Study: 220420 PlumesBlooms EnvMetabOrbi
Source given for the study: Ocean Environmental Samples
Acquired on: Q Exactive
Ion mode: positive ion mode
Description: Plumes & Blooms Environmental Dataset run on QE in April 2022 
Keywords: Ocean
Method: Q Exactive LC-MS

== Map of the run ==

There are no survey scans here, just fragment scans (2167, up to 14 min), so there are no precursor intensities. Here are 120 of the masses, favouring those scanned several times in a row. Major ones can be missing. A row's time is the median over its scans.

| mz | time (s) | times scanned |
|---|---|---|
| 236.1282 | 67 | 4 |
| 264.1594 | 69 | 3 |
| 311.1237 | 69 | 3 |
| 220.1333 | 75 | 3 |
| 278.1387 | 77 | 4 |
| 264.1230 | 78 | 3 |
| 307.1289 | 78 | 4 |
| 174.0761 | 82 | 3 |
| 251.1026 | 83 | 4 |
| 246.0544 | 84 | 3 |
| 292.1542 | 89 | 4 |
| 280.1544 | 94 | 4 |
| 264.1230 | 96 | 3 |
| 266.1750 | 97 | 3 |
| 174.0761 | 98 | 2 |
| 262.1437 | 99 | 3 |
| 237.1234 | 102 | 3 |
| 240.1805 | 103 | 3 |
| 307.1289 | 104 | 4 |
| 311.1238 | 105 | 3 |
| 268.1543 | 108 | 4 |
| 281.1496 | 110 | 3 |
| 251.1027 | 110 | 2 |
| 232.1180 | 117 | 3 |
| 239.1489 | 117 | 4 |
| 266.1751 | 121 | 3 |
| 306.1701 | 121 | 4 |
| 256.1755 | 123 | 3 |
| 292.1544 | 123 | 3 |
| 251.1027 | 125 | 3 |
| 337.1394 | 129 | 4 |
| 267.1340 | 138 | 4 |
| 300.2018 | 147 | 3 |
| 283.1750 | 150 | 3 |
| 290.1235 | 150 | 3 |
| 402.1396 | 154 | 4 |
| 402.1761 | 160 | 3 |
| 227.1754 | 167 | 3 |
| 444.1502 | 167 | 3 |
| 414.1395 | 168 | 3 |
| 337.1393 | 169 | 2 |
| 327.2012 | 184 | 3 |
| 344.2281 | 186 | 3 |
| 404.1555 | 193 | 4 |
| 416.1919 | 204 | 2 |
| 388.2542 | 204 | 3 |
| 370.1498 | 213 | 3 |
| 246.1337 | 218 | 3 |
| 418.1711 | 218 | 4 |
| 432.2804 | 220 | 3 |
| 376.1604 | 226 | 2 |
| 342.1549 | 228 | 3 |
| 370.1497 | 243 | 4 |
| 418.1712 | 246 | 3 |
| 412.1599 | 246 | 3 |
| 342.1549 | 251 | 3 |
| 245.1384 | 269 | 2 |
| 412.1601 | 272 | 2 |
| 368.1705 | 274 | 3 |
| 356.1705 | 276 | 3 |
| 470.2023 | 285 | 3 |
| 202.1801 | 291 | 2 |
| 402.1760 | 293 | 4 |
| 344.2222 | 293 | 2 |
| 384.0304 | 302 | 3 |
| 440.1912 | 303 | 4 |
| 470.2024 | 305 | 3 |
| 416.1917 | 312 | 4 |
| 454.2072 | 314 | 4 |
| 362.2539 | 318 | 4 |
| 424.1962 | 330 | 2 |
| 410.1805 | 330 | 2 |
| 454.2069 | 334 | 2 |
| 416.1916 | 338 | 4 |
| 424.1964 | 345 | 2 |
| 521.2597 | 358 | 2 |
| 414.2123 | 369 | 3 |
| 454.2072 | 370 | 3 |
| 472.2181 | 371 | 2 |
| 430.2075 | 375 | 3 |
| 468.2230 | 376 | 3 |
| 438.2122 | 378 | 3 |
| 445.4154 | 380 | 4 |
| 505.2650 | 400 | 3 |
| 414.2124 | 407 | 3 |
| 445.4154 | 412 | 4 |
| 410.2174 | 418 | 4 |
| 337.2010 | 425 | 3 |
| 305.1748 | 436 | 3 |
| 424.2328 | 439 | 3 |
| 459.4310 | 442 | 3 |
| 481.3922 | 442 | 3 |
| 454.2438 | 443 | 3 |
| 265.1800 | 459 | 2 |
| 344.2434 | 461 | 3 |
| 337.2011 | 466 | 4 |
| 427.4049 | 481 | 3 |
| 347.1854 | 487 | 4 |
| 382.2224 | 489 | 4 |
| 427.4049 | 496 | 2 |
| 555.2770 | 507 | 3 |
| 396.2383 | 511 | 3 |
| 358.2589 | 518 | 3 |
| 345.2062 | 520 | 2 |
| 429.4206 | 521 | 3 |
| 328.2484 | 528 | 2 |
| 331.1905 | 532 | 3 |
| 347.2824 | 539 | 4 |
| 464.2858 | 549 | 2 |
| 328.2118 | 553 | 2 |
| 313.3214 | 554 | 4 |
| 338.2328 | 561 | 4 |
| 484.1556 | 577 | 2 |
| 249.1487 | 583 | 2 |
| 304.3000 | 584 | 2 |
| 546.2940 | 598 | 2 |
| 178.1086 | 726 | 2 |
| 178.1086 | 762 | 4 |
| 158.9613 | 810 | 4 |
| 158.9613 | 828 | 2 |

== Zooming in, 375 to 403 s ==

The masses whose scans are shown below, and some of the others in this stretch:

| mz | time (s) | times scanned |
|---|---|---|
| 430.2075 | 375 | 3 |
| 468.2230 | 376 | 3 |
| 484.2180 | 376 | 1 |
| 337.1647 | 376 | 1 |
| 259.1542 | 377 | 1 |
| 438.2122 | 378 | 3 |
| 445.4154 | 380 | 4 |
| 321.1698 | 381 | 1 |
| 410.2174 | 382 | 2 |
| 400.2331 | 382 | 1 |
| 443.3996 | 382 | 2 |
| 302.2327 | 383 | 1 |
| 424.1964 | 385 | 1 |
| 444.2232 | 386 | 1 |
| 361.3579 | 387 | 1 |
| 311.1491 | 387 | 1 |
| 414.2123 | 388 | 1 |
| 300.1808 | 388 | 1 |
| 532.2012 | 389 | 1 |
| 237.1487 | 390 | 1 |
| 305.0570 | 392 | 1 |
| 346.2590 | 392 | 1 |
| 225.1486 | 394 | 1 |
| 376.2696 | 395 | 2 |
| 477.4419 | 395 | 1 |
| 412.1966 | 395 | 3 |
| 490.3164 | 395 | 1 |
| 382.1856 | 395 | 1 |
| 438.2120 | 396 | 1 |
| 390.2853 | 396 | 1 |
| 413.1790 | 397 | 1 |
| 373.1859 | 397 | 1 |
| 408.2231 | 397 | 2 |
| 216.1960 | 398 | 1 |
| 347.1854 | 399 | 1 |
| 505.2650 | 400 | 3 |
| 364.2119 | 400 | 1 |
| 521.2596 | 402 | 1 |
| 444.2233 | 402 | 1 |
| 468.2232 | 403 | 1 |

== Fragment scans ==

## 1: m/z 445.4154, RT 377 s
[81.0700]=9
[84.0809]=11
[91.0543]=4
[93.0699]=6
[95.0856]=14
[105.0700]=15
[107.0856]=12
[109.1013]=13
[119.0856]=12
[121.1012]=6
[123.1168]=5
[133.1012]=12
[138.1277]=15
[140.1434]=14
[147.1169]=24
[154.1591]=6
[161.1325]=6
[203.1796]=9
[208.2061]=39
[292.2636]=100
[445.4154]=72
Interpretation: Likely formula C29H52N2O ([M+H]+, ion C29H53N2O+).

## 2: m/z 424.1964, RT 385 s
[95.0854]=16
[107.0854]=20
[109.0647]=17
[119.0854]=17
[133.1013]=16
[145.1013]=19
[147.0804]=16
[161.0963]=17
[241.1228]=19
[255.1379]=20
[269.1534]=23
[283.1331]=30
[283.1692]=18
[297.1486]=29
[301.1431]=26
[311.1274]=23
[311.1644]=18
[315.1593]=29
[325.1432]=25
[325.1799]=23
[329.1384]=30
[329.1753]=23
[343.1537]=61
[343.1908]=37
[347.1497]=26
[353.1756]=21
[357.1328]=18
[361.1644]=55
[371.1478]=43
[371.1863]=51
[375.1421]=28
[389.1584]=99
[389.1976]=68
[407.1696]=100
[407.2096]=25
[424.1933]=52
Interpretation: Neutral losses: NH3 to 407.1696, H2O + NH3 to 389.1584. Low-mass fragments fit 145.1013 C11H13+, 119.0854 C9H11+, 109.0647 C7H9O+, 107.0854 C8H11+, 95.0854 C7H11+.

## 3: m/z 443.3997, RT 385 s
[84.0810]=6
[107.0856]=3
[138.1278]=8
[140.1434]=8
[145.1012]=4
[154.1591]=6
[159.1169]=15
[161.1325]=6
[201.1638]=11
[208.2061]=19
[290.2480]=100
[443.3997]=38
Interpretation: Likely formula C29H50N2O ([M+H]+, ion C29H51N2O+).

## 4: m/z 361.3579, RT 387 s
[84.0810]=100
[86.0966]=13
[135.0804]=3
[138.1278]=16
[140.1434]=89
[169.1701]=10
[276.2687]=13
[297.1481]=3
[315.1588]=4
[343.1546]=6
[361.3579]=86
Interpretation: Likely formula C24H44N2 ([M+H]+, ion C24H45N2+).

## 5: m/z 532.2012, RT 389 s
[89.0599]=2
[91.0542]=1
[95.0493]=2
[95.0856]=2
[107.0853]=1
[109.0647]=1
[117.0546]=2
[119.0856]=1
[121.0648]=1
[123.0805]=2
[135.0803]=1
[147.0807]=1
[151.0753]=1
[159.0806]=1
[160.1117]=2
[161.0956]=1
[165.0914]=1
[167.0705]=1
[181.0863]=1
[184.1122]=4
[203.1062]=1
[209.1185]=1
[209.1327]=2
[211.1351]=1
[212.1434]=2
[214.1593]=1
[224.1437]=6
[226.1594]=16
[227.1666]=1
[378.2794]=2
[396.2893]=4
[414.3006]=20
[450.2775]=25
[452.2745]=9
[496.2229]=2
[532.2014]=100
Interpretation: Low-mass fragments fit 123.0805 C8H11O+, 117.0546 C5H9O3+, 95.0856 C7H11+, 95.0493 C6H7O+, 89.0599 C4H9O2+.

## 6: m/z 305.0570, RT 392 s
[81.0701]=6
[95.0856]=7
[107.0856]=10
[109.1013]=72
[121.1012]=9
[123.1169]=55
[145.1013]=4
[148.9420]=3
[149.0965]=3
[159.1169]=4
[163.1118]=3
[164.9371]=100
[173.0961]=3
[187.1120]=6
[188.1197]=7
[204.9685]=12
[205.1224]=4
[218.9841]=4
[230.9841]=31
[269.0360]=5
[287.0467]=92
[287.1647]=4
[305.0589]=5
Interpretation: Neutral losses: H2O to 287.0467. Low-mass fragments fit 107.0856 C8H11+, 95.0856 C7H11+, 81.0701 C6H9+. Ranked ion formulas (unconfirmed): C13H22BrOS+, score 0.34.

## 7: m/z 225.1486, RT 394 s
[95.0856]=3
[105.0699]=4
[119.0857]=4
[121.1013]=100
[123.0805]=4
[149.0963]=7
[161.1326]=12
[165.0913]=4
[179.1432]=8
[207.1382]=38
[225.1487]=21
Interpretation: Likely formula C13H20O3 ([M+H]+, ion C13H21O3+).

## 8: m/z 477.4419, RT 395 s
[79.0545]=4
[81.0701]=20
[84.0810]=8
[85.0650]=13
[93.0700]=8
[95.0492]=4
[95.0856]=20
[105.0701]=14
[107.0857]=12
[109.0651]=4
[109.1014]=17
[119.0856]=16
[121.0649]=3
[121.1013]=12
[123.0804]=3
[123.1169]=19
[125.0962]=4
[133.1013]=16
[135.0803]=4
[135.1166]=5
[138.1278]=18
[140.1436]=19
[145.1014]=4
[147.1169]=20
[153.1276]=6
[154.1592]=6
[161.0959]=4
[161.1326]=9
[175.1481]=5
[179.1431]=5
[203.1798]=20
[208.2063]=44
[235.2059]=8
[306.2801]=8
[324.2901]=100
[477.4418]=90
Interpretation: Low-mass fragments fit 147.1169 C11H15+, 140.1436 C9H18N+, 123.1169 C9H15+, 95.0856 C7H11+, 81.0701 C6H9+. Ranked ion formulas (unconfirmed): C30H57N2O2+, score 0.73.

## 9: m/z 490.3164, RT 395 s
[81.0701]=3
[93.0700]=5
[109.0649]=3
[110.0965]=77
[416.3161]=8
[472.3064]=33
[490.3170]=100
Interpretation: The ion is C28H44NO6+.

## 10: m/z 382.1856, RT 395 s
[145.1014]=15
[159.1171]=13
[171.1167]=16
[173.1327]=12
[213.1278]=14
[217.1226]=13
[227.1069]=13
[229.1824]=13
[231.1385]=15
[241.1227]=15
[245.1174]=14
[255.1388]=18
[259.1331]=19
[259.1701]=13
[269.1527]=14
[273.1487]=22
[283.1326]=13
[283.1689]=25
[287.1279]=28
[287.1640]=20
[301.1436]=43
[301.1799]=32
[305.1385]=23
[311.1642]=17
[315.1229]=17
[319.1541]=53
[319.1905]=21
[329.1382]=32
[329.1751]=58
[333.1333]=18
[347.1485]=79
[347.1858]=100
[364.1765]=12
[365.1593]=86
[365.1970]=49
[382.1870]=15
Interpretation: Neutral losses: NH3 to 365.1593, H2O + NH3 to 347.1485. Likely formula C19H24O7 ([M+NH4]+, ion C19H28NO7+).

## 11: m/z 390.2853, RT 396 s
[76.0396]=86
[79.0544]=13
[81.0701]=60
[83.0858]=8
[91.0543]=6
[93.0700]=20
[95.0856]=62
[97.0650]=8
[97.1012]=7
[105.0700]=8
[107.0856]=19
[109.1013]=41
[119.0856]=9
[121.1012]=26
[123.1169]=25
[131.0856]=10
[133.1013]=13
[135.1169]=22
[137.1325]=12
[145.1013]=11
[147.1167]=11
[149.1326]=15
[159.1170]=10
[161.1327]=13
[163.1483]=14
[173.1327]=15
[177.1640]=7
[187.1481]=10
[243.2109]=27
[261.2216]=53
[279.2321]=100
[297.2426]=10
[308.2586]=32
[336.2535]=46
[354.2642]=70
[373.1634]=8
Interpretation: Likely formula C20H39NO6 ([M+H]+, ion C20H40NO6+).
Candidates for C20H39NO6 [M+H]+, with the chance of each:
- O=C(O)CNC(=O)CCCCCCCC(O)C(O)CCCCCCCCO (in silico): 0.12
- other: 0.88

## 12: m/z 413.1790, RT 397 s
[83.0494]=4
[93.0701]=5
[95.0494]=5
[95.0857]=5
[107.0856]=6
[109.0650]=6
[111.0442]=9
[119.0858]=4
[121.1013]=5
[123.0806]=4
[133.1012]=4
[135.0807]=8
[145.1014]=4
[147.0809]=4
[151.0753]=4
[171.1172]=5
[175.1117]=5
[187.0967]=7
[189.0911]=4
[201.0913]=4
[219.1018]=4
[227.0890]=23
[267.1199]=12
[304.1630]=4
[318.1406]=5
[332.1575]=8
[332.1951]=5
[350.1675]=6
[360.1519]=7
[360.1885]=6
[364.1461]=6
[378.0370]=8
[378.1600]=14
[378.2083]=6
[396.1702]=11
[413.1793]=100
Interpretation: Likely formula C18H30O9 ([M+Na]+, ion C18H30NaO9+). This ion alone may not settle the call.

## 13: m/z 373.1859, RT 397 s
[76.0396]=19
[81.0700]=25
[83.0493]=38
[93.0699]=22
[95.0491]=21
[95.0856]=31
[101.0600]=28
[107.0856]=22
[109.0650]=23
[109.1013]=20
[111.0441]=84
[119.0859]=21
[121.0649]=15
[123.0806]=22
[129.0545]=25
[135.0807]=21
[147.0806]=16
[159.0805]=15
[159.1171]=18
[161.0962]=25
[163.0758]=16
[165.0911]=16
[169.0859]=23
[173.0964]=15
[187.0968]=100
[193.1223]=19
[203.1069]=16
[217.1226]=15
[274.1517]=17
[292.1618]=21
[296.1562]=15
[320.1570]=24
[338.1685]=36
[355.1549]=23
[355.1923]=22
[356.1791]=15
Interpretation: The ion is C18H29O8+.

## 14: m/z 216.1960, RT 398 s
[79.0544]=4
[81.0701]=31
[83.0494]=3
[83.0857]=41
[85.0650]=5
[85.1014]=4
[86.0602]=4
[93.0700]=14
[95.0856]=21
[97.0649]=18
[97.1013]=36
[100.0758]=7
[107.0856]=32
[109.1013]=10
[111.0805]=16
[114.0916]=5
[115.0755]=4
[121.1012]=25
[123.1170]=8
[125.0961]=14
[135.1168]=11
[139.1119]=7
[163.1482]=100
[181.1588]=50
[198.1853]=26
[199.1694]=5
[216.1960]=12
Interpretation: The ion is C12H26NO2+.

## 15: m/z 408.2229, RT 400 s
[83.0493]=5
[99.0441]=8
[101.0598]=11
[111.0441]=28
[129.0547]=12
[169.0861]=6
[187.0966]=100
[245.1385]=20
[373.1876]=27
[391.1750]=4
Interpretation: Comes out with scan 12, and the two masses fit one molecule, C18H30O9, as [M+Na]+ there and [M+NH4]+ here. So this ion is probably C18H34NO9+.
Candidates for C18H30O9 [M+NH4]+, with the chance of each:
- CC(COC(=O)CCCCC(=O)O)OCC(C)OC(=O)CCCCC(=O)O: 0.19
- CC(COCC(C)OC(=O)CCCCC(=O)O)OC(=O)CCCCC(=O)O (in silico): 0.08
- other: 0.73

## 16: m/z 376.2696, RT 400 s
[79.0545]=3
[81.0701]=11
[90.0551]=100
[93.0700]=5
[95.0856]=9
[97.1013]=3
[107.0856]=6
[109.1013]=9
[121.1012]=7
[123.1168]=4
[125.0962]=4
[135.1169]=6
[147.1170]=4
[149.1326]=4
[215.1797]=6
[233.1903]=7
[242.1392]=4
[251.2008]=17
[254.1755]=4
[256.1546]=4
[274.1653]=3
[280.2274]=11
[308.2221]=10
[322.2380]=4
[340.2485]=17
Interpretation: Likely formula C19H37NO6 ([M+H]+, ion C19H38NO6+).

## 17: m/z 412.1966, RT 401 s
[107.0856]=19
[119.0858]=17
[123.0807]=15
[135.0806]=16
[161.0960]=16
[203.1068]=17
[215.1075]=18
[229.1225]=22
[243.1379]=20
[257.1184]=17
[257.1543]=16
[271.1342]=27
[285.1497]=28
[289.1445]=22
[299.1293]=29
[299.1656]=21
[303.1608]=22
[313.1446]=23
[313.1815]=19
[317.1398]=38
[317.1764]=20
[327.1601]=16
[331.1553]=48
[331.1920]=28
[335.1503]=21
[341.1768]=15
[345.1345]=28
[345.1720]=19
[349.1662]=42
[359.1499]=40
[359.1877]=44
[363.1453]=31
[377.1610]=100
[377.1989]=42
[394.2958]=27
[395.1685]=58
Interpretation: Likely formula C20H26O8 ([M+NH4]+, ion C20H30NO8+).

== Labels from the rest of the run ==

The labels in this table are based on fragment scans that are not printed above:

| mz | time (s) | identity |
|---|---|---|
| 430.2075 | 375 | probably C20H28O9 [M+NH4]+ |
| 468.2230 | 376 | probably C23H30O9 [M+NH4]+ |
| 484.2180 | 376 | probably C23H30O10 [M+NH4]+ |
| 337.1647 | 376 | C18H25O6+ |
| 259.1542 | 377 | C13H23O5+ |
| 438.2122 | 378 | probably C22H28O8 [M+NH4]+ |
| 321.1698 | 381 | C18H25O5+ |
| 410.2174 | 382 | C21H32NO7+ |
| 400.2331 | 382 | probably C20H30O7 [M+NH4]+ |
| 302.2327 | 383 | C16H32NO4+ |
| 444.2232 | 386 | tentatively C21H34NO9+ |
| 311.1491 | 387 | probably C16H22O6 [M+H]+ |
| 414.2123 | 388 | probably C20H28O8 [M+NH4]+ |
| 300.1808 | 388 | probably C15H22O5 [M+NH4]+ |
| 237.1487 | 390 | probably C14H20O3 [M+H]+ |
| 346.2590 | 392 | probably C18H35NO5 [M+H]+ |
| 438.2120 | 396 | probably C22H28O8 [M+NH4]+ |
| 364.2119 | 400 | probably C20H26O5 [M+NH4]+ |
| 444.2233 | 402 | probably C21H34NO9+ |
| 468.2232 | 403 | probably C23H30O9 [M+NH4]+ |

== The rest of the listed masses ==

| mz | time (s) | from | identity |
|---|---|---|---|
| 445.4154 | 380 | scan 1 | probably C29H52N2O [M+H]+ |
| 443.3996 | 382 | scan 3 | probably C29H50N2O [M+H]+ |
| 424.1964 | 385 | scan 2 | unknown |
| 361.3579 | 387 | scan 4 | probably C24H44N2 [M+H]+ |
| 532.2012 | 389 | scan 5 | unknown |
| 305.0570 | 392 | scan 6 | unknown |
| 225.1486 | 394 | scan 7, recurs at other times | probably C13H20O3 [M+H]+ (perhaps background, or a peak's tail) |
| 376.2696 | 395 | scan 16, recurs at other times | probably C19H37NO6 [M+H]+ (perhaps background, or a peak's tail) |
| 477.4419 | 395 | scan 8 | unknown |
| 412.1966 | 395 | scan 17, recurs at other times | probably C20H26O8 [M+NH4]+ (perhaps background, or a peak's tail) |
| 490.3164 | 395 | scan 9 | C28H44NO6+ |
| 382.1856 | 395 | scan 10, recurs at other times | probably C19H24O7 [M+NH4]+ (perhaps background, or a peak's tail) |
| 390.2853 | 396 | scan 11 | probably C20H39NO6 [M+H]+ |
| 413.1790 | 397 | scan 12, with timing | probably [M+Na]+ of the molecule that gives 408.2231 (C18H30O9) |
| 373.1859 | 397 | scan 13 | C18H29O8+ |
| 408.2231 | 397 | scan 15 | probably C18H30O9 [M+NH4]+ |
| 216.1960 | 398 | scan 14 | C12H26NO2+ |
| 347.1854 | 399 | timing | probably [M+H]+ of the molecule that gives 364.2119 (C20H26O5) |
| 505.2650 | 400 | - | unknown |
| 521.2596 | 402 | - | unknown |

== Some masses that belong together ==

- At 397 s, 2 masses probably come from one molecule, C18H30O9: 408.2231 [M+NH4]+ and 413.1790 [M+Na]+.
- At 400 s, 2 masses probably come from one molecule, C20H26O5: 364.2119 [M+NH4]+ and 347.1854 [M+H]+.